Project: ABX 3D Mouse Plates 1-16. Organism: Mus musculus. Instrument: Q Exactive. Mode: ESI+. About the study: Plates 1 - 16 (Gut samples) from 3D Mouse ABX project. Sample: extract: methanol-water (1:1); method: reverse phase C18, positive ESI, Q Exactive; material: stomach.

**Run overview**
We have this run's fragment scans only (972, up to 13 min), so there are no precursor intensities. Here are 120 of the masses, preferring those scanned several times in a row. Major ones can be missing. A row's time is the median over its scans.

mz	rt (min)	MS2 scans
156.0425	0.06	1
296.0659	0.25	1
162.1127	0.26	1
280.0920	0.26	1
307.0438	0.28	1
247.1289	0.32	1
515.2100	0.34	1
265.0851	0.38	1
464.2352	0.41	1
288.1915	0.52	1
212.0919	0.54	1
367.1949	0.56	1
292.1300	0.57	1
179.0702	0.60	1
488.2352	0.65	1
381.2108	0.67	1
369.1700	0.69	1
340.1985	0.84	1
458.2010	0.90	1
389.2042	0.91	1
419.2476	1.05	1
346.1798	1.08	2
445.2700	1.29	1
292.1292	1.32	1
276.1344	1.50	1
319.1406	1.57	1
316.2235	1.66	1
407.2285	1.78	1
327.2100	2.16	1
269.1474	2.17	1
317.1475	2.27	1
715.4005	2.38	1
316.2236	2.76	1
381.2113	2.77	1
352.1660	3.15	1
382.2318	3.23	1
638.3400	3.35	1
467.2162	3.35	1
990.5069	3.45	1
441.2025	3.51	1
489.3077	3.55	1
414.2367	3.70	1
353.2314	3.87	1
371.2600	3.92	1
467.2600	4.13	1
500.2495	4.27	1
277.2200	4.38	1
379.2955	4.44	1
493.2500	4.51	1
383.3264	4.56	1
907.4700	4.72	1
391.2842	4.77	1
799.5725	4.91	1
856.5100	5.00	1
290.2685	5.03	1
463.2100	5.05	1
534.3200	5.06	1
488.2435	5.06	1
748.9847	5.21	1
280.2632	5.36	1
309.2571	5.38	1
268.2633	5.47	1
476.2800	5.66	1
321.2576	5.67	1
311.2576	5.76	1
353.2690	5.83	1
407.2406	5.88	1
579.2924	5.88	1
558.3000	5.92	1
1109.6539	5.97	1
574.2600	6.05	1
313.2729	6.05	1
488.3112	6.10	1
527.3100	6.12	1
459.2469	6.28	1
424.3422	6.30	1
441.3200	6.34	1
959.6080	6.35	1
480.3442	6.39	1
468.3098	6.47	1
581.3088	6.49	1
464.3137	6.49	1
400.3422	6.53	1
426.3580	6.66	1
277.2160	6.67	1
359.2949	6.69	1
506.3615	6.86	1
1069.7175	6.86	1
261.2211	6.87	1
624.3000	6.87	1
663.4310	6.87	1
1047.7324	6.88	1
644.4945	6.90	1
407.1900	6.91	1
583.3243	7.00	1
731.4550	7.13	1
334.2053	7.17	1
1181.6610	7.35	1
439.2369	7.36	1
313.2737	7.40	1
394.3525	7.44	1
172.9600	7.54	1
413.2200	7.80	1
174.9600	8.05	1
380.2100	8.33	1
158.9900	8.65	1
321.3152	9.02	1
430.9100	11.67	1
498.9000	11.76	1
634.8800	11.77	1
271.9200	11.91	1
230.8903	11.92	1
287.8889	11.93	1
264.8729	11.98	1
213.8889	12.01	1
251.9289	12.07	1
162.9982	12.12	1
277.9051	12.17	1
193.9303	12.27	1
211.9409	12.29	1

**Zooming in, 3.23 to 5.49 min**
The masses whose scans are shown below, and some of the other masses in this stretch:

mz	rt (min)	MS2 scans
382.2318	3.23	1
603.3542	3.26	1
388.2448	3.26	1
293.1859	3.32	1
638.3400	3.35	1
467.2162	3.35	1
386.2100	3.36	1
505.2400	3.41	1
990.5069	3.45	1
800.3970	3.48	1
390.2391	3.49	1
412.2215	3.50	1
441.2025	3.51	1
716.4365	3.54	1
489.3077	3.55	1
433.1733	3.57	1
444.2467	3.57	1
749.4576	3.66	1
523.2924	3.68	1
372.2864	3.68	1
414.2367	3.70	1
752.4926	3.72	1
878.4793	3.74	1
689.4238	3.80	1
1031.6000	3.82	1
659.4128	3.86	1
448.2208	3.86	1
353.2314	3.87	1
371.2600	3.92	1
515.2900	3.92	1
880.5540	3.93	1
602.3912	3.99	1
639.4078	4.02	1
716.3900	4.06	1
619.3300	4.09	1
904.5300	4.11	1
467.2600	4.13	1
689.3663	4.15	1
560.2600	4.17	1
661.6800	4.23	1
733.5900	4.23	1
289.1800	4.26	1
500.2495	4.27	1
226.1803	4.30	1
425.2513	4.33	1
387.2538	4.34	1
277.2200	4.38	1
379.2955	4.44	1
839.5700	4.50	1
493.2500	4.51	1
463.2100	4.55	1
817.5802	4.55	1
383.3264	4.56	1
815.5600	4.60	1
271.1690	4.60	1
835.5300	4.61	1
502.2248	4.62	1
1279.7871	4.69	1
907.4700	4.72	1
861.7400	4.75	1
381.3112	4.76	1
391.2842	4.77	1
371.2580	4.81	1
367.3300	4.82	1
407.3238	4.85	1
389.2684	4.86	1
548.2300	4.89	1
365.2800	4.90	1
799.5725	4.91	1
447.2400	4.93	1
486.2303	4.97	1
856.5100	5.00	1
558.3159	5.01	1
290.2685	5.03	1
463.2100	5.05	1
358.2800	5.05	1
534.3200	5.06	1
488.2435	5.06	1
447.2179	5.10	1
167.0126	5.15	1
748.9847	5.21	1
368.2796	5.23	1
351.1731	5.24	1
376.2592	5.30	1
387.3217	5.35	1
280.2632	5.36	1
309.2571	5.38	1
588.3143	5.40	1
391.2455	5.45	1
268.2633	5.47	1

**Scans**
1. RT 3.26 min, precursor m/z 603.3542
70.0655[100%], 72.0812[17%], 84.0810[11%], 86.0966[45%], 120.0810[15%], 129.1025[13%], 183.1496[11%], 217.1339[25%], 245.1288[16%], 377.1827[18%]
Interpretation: Likely formula C30H46N6O7 ([M+H]+, ion C30H47N6O7+).
Peaks:
  m/z 377.1827 C18H25N4O5+
  m/z 245.1288 C14H17N2O2+
  m/z 217.1339 C13H17N2O+
  m/z 183.1496 C10H19N2O+
  m/z 129.1025 C6H13N2O+
  m/z 120.0810 C8H10N+
  m/z 86.0966 C5H12N+
  m/z 84.0810 C5H10N+
  m/z 72.0812 C4H10N+
  m/z 70.0655 C4H8N+

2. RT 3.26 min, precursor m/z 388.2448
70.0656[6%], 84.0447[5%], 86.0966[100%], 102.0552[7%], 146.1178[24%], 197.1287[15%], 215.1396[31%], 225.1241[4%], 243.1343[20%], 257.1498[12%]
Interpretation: Likely formula C18H33N3O6 ([M+H]+, ion C18H34N3O6+).
Peaks:
  m/z 257.1498 C12H21N2O4+
  m/z 243.1343 C11H19N2O4+
  m/z 215.1396 C10H19N2O3+
  m/z 197.1287 C10H17N2O2+
  m/z 146.1178 C7H16NO2+
  m/z 102.0552 C4H8NO2+
  m/z 86.0966 C5H12N+
  m/z 84.0447 C4H6NO+
  m/z 70.0656 C4H8N+

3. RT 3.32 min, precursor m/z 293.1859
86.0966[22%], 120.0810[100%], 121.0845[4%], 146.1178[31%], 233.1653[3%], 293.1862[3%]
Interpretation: Likely formula C16H24N2O3 ([M+H]+, ion C16H25N2O3+).
Peaks:
  m/z 293.1862 precursor
  m/z 146.1178 C7H16NO2+
  m/z 120.0810 C8H10N+
  m/z 86.0966 C5H12N+
Candidates for C16H24N2O3 [M+H]+, with the chance of each:
  0.46 COC(=O)C(CC(C)C)NC(=O)C(N)Cc1ccccc1
  0.07 COC(=O)C(Cc1ccccc1)NC(=O)C(N)CC(C)C
  0.03 CCC(C)C(NC(=O)C(N)Cc1ccccc1)C(=O)OC (in silico)
  0.44 none of these

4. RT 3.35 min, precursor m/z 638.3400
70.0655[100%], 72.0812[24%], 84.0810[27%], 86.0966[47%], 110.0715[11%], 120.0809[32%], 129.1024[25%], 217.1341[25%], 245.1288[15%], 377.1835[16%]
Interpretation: By mass alone: 129.1024 C6H13N2O+, 120.0809 C8H10N+, 110.0715 C5H8N3+, 86.0966 C5H12N+, 84.0810 C5H10N+, 72.0812 C4H10N+, 70.0655 C4H8N+. Candidate ion formulas, none certain: C30H48N5O10+, score 0.11.

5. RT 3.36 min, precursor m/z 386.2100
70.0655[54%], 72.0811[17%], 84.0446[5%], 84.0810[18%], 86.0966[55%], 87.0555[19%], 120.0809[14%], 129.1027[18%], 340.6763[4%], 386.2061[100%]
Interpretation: By mass alone: 129.1027 C6H13N2O+, 120.0809 C8H10N+, 87.0555 C3H7N2O+, 86.0966 C5H12N+, 84.0810 C5H10N+, 84.0446 C4H6NO+, 72.0811 C4H10N+, 70.0655 C4H8N+. Candidate ion formulas, none certain: C18H32N3O4S+, score 0.12.

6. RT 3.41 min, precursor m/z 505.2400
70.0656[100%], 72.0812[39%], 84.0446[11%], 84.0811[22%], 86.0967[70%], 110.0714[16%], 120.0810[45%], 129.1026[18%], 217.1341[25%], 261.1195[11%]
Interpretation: Likely formula C23H32N6O7 ([M+H]+, ion C23H33N6O7+).
Peaks:
  m/z 261.1195 C9H17N4O5+
  m/z 217.1341 C13H17N2O+
  m/z 129.1026 C6H13N2O+
  m/z 120.0810 C8H10N+
  m/z 110.0714 C5H8N3+
  m/z 86.0967 C5H12N+
  m/z 84.0811 C5H10N+
  m/z 84.0446 C4H6NO+
  m/z 72.0812 C4H10N+
  m/z 70.0656 C4H8N+
Candidates for C23H32N6O7 [M+H]+, with the chance of each:
  0.22 NC(=O)CCC(NC(=O)C(CC(N)=O)NC(=O)C(Cc1ccccc1)NC(=O)C1CCCN1)C(=O)O (in silico)
  0.78 none of these

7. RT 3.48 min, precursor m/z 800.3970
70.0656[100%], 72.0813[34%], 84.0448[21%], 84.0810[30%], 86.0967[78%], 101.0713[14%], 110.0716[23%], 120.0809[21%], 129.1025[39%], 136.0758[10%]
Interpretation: By mass alone: 136.0758 C8H10NO+, 129.1025 C6H13N2O+, 120.0809 C8H10N+, 110.0716 C5H8N3+, 101.0713 C4H9N2O+, 86.0967 C5H12N+, 84.0810 C5H10N+, 84.0448 C4H6NO+, 72.0813 C4H10N+, 70.0656 C4H8N+.

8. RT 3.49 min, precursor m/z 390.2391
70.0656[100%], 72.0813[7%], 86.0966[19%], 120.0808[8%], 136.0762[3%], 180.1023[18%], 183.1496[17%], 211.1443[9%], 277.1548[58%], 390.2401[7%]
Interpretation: Likely formula C21H31N3O4 ([M+H]+, ion C21H32N3O4+).
Peaks:
  m/z 390.2401 precursor
  m/z 277.1548 C15H21N2O3+
  m/z 211.1443 C11H19N2O2+
  m/z 183.1496 C10H19N2O+
  m/z 180.1023 C10H14NO2+
  m/z 120.0808 C8H10N+
  m/z 86.0966 C5H12N+
  m/z 72.0813 C4H10N+
  m/z 70.0656 C4H8N+
Candidates for C21H31N3O4 [M+H]+, with the chance of each:
  0.20 COC(=O)C(Cc1ccccc1)NC(=O)C1CCCN1C(=O)C(N)CC(C)C (in silico)
  0.80 none of these

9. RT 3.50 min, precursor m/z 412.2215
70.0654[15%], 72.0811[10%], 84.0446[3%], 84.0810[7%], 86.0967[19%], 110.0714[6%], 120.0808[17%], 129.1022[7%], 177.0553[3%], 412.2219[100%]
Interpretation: Elutes with scan 8, and the two masses fit one molecule, C21H31N3O4, as [M+H]+ there and [M+Na]+ here. The ion is then C21H31N3NaO4+.
Peaks:
  m/z 412.2219 precursor
  m/z 177.0553 C10H9O3+
  m/z 129.1022 C6H13N2O+
  m/z 120.0808 C8H10N+
  m/z 110.0714 C5H8N3+
  m/z 86.0967 C5H12N+
  m/z 84.0810 C5H10N+
  m/z 84.0446 C4H6NO+
  m/z 72.0811 C4H10N+
  m/z 70.0654 C4H8N+

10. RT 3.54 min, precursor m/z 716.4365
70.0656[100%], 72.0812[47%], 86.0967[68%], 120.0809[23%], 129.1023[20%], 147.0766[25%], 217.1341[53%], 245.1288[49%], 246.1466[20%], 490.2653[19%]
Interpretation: Likely formula C36H57N7O8 ([M+H]+, ion C36H58N7O8+).
Peaks:
  m/z 490.2653 C24H36N5O6+
  m/z 246.1466 C11H16N7+
  m/z 245.1288 C14H17N2O2+
  m/z 217.1341 C13H17N2O+
  m/z 147.0766 C5H11N2O3+
  m/z 129.1023 C6H13N2O+
  m/z 120.0809 C8H10N+
  m/z 86.0967 C5H12N+
  m/z 72.0812 C4H10N+
  m/z 70.0656 C4H8N+

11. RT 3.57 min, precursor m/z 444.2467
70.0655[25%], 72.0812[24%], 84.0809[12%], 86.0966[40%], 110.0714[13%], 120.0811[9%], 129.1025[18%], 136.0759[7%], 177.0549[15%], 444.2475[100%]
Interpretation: Likely formula C22H35N3O5 ([M+Na]+, ion C22H35N3NaO5+). This ion alone may not settle the call.
Peaks:
  m/z 444.2475 precursor
  m/z 177.0549 C10H9O3+
  m/z 136.0759 C8H10NO+
  m/z 129.1025 C6H13N2O+
  m/z 120.0811 C8H10N+
  m/z 110.0714 C5H8N3+
  m/z 86.0966 C5H12N+
  m/z 84.0809 C5H10N+
  m/z 72.0812 C4H10N+
  m/z 70.0655 C4H8N+

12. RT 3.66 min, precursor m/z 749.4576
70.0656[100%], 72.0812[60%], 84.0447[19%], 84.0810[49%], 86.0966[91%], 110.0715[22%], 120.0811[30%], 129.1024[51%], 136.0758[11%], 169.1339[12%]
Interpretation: By mass alone: 169.1339 C9H17N2O+, 136.0758 C8H10NO+, 129.1024 C6H13N2O+, 120.0811 C8H10N+, 110.0715 C5H8N3+, 86.0966 C5H12N+, 84.0810 C5H10N+, 84.0447 C4H6NO+, 72.0812 C4H10N+, 70.0656 C4H8N+. Candidate ion formulas, none certain: C40H65N2O11+, score 0.12.

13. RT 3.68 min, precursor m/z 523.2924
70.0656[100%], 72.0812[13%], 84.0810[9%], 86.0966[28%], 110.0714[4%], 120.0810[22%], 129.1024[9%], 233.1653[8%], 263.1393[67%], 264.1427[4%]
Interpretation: Composition C29H39N4O5+; not identified further.
Peaks:
  m/z 263.1393 C14H19N2O3+
  m/z 233.1653 C14H21N2O+
  m/z 129.1024 C6H13N2O+
  m/z 120.0810 C8H10N+
  m/z 110.0714 C5H8N3+
  m/z 86.0966 C5H12N+
  m/z 84.0810 C5H10N+
  m/z 72.0812 C4H10N+
  m/z 70.0656 C4H8N+

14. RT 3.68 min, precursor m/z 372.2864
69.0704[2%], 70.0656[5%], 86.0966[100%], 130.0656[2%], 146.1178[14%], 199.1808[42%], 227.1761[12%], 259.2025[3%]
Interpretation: Likely formula C19H37N3O4 ([M+H]+, ion C19H38N3O4+).
Peaks:
  m/z 227.1761 C12H23N2O2+
  m/z 199.1808 C11H23N2O+
  m/z 146.1178 C7H16NO2+
  m/z 86.0966 C5H12N+
  m/z 70.0656 C4H8N+

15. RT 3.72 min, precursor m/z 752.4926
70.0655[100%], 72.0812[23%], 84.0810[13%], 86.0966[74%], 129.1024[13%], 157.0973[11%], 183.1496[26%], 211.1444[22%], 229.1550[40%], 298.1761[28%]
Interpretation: Likely formula C37H65N7O9 ([M+H]+, ion C37H66N7O9+).
Peaks:
  m/z 298.1761 C14H24N3O4+
  m/z 229.1550 C11H21N2O3+
  m/z 211.1444 C11H19N2O2+
  m/z 183.1496 C10H19N2O+
  m/z 157.0973 C7H13N2O2+
  m/z 129.1024 C6H13N2O+
  m/z 86.0966 C5H12N+
  m/z 84.0810 C5H10N+
  m/z 72.0812 C4H10N+
  m/z 70.0655 C4H8N+

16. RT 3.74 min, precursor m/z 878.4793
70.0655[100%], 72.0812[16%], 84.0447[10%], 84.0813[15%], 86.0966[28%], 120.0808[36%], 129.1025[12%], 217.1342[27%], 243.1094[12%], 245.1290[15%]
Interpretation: Likely formula C44H63N9O10 ([M+H]+, ion C44H64N9O10+).
Peaks:
  m/z 245.1290 C14H17N2O2+
  m/z 243.1094 C9H15N4O4+
  m/z 217.1342 C13H17N2O+
  m/z 129.1025 C6H13N2O+
  m/z 120.0808 C8H10N+
  m/z 86.0966 C5H12N+
  m/z 84.0813 C5H10N+
  m/z 84.0447 C4H6NO+
  m/z 72.0812 C4H10N+
  m/z 70.0655 C4H8N+

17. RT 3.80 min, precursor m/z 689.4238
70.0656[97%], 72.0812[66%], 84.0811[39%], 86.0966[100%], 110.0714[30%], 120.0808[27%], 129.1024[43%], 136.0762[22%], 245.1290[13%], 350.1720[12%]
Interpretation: Composition C35H57N6O8+; not identified further.
Peaks:
  m/z 350.1720 C17H24N3O5+
  m/z 245.1290 C14H17N2O2+
  m/z 136.0762 C8H10NO+
  m/z 129.1024 C6H13N2O+
  m/z 120.0808 C8H10N+
  m/z 110.0714 C5H8N3+
  m/z 86.0966 C5H12N+
  m/z 84.0811 C5H10N+
  m/z 72.0812 C4H10N+
  m/z 70.0656 C4H8N+

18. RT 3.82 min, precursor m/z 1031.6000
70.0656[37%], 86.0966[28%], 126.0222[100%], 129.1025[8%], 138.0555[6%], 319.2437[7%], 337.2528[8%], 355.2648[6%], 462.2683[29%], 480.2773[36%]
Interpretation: By mass alone: 138.0555 C7H8NO2+, 129.1025 C6H13N2O+, 86.0966 C5H12N+, 70.0656 C4H8N+.

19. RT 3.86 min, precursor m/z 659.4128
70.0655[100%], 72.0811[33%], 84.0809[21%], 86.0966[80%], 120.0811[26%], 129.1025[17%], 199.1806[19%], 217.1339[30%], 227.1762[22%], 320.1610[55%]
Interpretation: Likely formula C34H54N6O7 ([M+H]+, ion C34H55N6O7+).
Peaks:
  m/z 320.1610 C16H22N3O4+
  m/z 227.1762 C12H23N2O2+
  m/z 217.1339 C13H17N2O+
  m/z 199.1806 C11H23N2O+
  m/z 129.1025 C6H13N2O+
  m/z 120.0811 C8H10N+
  m/z 86.0966 C5H12N+
  m/z 84.0809 C5H10N+
  m/z 72.0811 C4H10N+
  m/z 70.0655 C4H8N+

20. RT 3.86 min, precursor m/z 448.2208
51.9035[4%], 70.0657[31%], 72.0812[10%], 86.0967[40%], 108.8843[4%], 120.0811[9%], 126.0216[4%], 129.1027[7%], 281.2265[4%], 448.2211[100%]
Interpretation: By mass alone: 129.1027 C6H13N2O+, 120.0811 C8H10N+, 86.0967 C5H12N+, 72.0812 C4H10N+, 70.0657 C4H8N+. Candidate ion formulas, none certain: C24H31N3NaO4+, score 0.15.

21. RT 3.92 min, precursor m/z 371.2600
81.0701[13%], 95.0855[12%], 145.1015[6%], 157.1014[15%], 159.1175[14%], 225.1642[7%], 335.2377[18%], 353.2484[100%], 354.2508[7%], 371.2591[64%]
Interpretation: Level 3: related to the [M+H-H2O]+ ion of Hyodeoxycholic acid, CC(CCC(=O)O)C1CCC2C3CC(O)C4CC(O)CCC4(C)C3CCC12C, with -H4 (-4.0313 Da). 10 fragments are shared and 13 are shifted. That gives C24H35O3+. The link is tentative.
Peaks:
  m/z 371.2591 precursor
  m/z 353.2484 C24H33O2+
  m/z 335.2377 C24H31O+
  m/z 225.1642 C17H21+
  m/z 159.1175 C12H15+
  m/z 157.1014 C12H13+
  m/z 145.1015 C11H13+
  m/z 95.0855 C7H11+
  m/z 81.0701 C6H9+

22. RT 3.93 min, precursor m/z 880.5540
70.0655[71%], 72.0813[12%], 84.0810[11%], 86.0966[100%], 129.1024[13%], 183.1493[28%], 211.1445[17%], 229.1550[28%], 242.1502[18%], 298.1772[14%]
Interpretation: Likely formula C42H73N9O11 ([M+H]+, ion C42H74N9O11+).
Peaks:
  m/z 242.1502 C11H20N3O3+
  m/z 229.1550 C11H21N2O3+
  m/z 211.1445 C11H19N2O2+
  m/z 183.1493 C10H19N2O+
  m/z 129.1024 C6H13N2O+
  m/z 86.0966 C5H12N+
  m/z 84.0810 C5H10N+
  m/z 72.0813 C4H10N+
  m/z 70.0655 C4H8N+

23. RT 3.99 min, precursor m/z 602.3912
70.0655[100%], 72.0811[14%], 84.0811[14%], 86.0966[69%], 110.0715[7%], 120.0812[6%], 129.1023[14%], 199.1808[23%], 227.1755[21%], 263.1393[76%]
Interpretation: Likely formula C32H51N5O6 ([M+H]+, ion C32H52N5O6+).
Peaks:
  m/z 263.1393 C14H19N2O3+
  m/z 227.1755 C12H23N2O2+
  m/z 199.1808 C11H23N2O+
  m/z 129.1023 C6H13N2O+
  m/z 120.0812 C8H10N+
  m/z 110.0715 C5H8N3+
  m/z 86.0966 C5H12N+
  m/z 84.0811 C5H10N+
  m/z 72.0811 C4H10N+
  m/z 70.0655 C4H8N+

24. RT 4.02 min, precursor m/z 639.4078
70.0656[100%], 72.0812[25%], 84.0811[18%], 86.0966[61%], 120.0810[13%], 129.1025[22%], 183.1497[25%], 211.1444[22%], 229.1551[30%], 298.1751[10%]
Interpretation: Likely formula C31H54N6O8 ([M+H]+, ion C31H55N6O8+).
Peaks:
  m/z 229.1551 C11H21N2O3+
  m/z 211.1444 C11H19N2O2+
  m/z 183.1497 C10H19N2O+
  m/z 129.1025 C6H13N2O+
  m/z 120.0810 C8H10N+
  m/z 86.0966 C5H12N+
  m/z 84.0811 C5H10N+
  m/z 72.0812 C4H10N+
  m/z 70.0656 C4H8N+

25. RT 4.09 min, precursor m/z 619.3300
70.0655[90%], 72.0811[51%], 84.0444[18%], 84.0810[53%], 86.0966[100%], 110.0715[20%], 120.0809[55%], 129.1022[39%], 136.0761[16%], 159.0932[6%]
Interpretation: By mass alone: 136.0761 C8H10NO+, 129.1022 C6H13N2O+, 120.0809 C8H10N+, 110.0715 C5H8N3+, 86.0966 C5H12N+, 84.0810 C5H10N+, 84.0444 C4H6NO+, 72.0811 C4H10N+, 70.0655 C4H8N+. Candidate ion formulas, none certain: C26H47N6O11+, score 0.15.

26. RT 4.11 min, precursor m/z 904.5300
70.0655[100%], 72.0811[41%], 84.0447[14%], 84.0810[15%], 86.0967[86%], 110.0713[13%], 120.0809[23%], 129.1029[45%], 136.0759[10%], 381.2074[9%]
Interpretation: By mass alone: 136.0759 C8H10NO+, 129.1029 C6H13N2O+, 120.0809 C8H10N+, 110.0713 C5H8N3+, 86.0967 C5H12N+, 84.0810 C5H10N+, 84.0447 C4H6NO+, 72.0811 C4H10N+, 70.0655 C4H8N+.

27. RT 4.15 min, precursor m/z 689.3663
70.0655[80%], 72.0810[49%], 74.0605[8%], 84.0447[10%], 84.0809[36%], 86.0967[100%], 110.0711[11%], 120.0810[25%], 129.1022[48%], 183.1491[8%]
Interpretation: By mass alone: 129.1022 C6H13N2O+, 120.0810 C8H10N+, 110.0711 C5H8N3+, 86.0967 C5H12N+, 84.0809 C5H10N+, 84.0447 C4H6NO+, 74.0605 C3H8NO+, 72.0810 C4H10N+, 70.0655 C4H8N+.

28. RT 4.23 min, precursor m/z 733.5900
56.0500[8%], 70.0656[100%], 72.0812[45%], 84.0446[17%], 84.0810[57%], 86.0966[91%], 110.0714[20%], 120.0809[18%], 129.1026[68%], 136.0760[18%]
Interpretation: By mass alone: 136.0760 C8H10NO+, 129.1026 C6H13N2O+, 120.0809 C8H10N+, 110.0714 C5H8N3+, 86.0966 C5H12N+, 84.0810 C5H10N+, 84.0446 C4H6NO+, 72.0812 C4H10N+, 70.0656 C4H8N+, 56.0500 C3H6N+.

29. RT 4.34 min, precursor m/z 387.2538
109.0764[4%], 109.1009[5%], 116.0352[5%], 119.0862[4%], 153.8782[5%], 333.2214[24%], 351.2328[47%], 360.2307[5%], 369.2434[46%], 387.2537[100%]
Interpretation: Composition C24H35O4+; not identified further.
Peaks:
  m/z 387.2537 precursor
  m/z 369.2434 C24H33O3+
  m/z 360.2307 C22H32O4+•
  m/z 351.2328 C24H31O2+
  m/z 333.2214 C24H29O+
  m/z 119.0862 C9H11+
  m/z 109.1009 C8H13+

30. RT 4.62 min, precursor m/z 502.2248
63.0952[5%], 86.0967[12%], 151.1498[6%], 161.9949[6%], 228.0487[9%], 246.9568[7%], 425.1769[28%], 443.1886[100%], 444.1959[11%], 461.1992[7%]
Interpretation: By mass alone: 86.0967 C5H12N+. Candidate ion formulas, none certain: C18H36N3O13+, score 0.33.

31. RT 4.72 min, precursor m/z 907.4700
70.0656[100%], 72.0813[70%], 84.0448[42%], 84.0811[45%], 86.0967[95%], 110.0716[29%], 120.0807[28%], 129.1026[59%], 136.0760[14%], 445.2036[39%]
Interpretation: By mass alone: 136.0760 C8H10NO+, 129.1026 C6H13N2O+, 120.0807 C8H10N+, 110.0716 C5H8N3+, 86.0967 C5H12N+, 84.0811 C5H10N+, 84.0448 C4H6NO+, 72.0813 C4H10N+, 70.0656 C4H8N+.

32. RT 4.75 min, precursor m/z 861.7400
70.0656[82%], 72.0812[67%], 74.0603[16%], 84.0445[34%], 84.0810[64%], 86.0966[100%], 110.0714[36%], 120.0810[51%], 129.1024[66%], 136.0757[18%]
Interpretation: By mass alone: 136.0757 C8H10NO+, 129.1024 C6H13N2O+, 120.0810 C8H10N+, 110.0714 C5H8N3+, 86.0966 C5H12N+, 84.0810 C5H10N+, 84.0445 C4H6NO+, 74.0603 C3H8NO+, 72.0812 C4H10N+, 70.0656 C4H8N+.

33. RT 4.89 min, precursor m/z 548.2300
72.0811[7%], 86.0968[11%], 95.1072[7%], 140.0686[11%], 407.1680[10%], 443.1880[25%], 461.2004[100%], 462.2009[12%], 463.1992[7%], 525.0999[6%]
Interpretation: By mass alone: 86.0968 C5H12N+, 72.0811 C4H10N+.

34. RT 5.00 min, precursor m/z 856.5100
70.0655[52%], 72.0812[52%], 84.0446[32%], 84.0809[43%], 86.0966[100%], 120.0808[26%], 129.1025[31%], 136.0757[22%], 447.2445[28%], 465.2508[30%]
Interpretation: By mass alone: 136.0757 C8H10NO+, 129.1025 C6H13N2O+, 120.0808 C8H10N+, 86.0966 C5H12N+, 84.0809 C5H10N+, 84.0446 C4H6NO+, 72.0812 C4H10N+, 70.0655 C4H8N+.

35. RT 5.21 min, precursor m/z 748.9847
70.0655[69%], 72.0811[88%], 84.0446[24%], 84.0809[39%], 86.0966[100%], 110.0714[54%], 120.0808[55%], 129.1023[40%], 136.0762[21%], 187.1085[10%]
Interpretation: By mass alone: 136.0762 C8H10NO+, 129.1023 C6H13N2O+, 120.0808 C8H10N+, 110.0714 C5H8N3+, 86.0966 C5H12N+, 84.0809 C5H10N+, 84.0446 C4H6NO+, 72.0811 C4H10N+, 70.0655 C4H8N+.

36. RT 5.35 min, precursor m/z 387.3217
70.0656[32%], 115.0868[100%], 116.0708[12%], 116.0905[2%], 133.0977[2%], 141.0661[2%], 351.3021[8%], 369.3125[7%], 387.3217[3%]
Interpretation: C21H42N2O4, [M+H]+: 3-hydroxyhexadecanoyl ornithine or an isomer (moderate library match). CCCCCCCCCCCCCC(O)CC(=O)NC(CCCN)C(=O)O Could also be (3-hydroxypentadecanoyl)lysine.
Peaks:
  m/z 387.3217 precursor
  m/z 369.3125 C21H41N2O3+
  m/z 351.3021 C21H39N2O2+
  m/z 133.0977 C5H13N2O2+
  m/z 116.0708 C5H10NO2+
  m/z 115.0868 C5H11N2O+
  m/z 70.0656 C4H8N+

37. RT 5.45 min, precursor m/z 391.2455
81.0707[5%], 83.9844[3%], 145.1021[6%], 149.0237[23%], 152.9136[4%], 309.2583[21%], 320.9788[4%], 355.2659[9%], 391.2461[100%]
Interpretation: Ion formula probably C21H36NaO5+.
Peaks:
  m/z 391.2461 precursor
  m/z 149.0237 C8H5O3+
  m/z 145.1021 C11H13+
  m/z 83.9844 C3O3+•
  m/z 81.0707 C6H9+

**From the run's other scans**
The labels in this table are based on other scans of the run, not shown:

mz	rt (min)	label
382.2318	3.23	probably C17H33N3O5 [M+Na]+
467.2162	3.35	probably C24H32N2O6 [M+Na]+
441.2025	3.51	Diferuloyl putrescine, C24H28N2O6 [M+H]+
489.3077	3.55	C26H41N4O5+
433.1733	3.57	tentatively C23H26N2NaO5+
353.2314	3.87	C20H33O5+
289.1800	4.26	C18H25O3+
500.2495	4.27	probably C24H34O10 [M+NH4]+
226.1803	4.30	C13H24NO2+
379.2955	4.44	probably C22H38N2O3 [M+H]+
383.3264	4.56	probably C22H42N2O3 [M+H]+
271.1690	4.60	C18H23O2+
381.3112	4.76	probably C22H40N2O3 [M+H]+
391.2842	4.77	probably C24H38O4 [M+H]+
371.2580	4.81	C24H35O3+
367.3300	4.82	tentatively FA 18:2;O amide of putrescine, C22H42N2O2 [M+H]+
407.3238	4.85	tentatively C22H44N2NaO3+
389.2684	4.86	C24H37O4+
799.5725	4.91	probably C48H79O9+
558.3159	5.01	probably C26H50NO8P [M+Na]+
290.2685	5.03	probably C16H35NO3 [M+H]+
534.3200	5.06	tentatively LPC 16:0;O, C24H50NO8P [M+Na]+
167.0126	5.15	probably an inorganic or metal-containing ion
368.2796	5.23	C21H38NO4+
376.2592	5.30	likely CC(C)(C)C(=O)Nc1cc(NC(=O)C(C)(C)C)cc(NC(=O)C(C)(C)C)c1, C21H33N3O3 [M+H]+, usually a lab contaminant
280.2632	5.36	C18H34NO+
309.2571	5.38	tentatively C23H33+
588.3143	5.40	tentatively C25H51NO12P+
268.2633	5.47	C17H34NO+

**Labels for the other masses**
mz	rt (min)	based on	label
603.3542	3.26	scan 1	probably C30H46N6O7 [M+H]+
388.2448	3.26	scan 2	probably C18H33N3O6 [M+H]+
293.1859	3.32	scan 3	probably C16H24N2O3 [M+H]+
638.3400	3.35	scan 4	unknown
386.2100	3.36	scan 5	unknown
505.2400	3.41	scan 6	probably C23H32N6O7 [M+H]+
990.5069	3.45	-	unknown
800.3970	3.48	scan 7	unknown
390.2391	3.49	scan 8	probably C21H31N3O4 [M+H]+
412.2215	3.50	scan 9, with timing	probably [M+Na]+ of the molecule that gives 390.2391 (C21H31N3O4)
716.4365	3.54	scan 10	probably C36H57N7O8 [M+H]+
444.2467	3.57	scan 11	probably C22H35N3O5 [M+Na]+
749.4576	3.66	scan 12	unknown
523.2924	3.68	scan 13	C29H39N4O5+
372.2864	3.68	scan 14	probably C19H37N3O4 [M+H]+
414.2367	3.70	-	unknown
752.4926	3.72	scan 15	probably C37H65N7O9 [M+H]+
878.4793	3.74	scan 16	probably C44H63N9O10 [M+H]+
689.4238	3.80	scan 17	C35H57N6O8+
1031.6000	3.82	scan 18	unknown
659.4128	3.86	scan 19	probably C34H54N6O7 [M+H]+
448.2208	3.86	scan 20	unknown
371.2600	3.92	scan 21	C24H35O3+
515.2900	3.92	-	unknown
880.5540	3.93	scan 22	probably C42H73N9O11 [M+H]+
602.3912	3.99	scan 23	probably C32H51N5O6 [M+H]+
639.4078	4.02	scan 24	probably C31H54N6O8 [M+H]+
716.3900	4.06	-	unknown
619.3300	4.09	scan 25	unknown
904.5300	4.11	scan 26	unknown
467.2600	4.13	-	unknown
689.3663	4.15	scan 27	unknown
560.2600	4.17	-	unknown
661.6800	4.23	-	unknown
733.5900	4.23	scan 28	unknown
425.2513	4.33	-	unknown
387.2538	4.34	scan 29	C24H35O4+
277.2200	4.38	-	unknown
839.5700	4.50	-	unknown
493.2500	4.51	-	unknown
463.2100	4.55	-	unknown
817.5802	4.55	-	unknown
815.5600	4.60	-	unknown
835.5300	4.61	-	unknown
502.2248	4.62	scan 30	unknown
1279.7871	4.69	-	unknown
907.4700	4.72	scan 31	unknown
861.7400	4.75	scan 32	unknown
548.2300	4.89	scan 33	unknown
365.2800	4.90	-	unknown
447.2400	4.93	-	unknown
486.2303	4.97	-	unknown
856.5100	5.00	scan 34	unknown
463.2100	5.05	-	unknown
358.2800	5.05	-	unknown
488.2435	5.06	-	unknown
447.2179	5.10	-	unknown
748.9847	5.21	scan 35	unknown
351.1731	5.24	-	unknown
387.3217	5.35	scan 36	tentatively 3-hydroxyhexadecanoyl ornithine or an isomer, C21H42N2O4 [M+H]+
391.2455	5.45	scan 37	tentatively C21H36NaO5+

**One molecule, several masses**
- At 3.49 min, 2 masses probably come from one molecule, C21H31N3O4: 390.2391 [M+H]+ and 412.2215 [M+Na]+.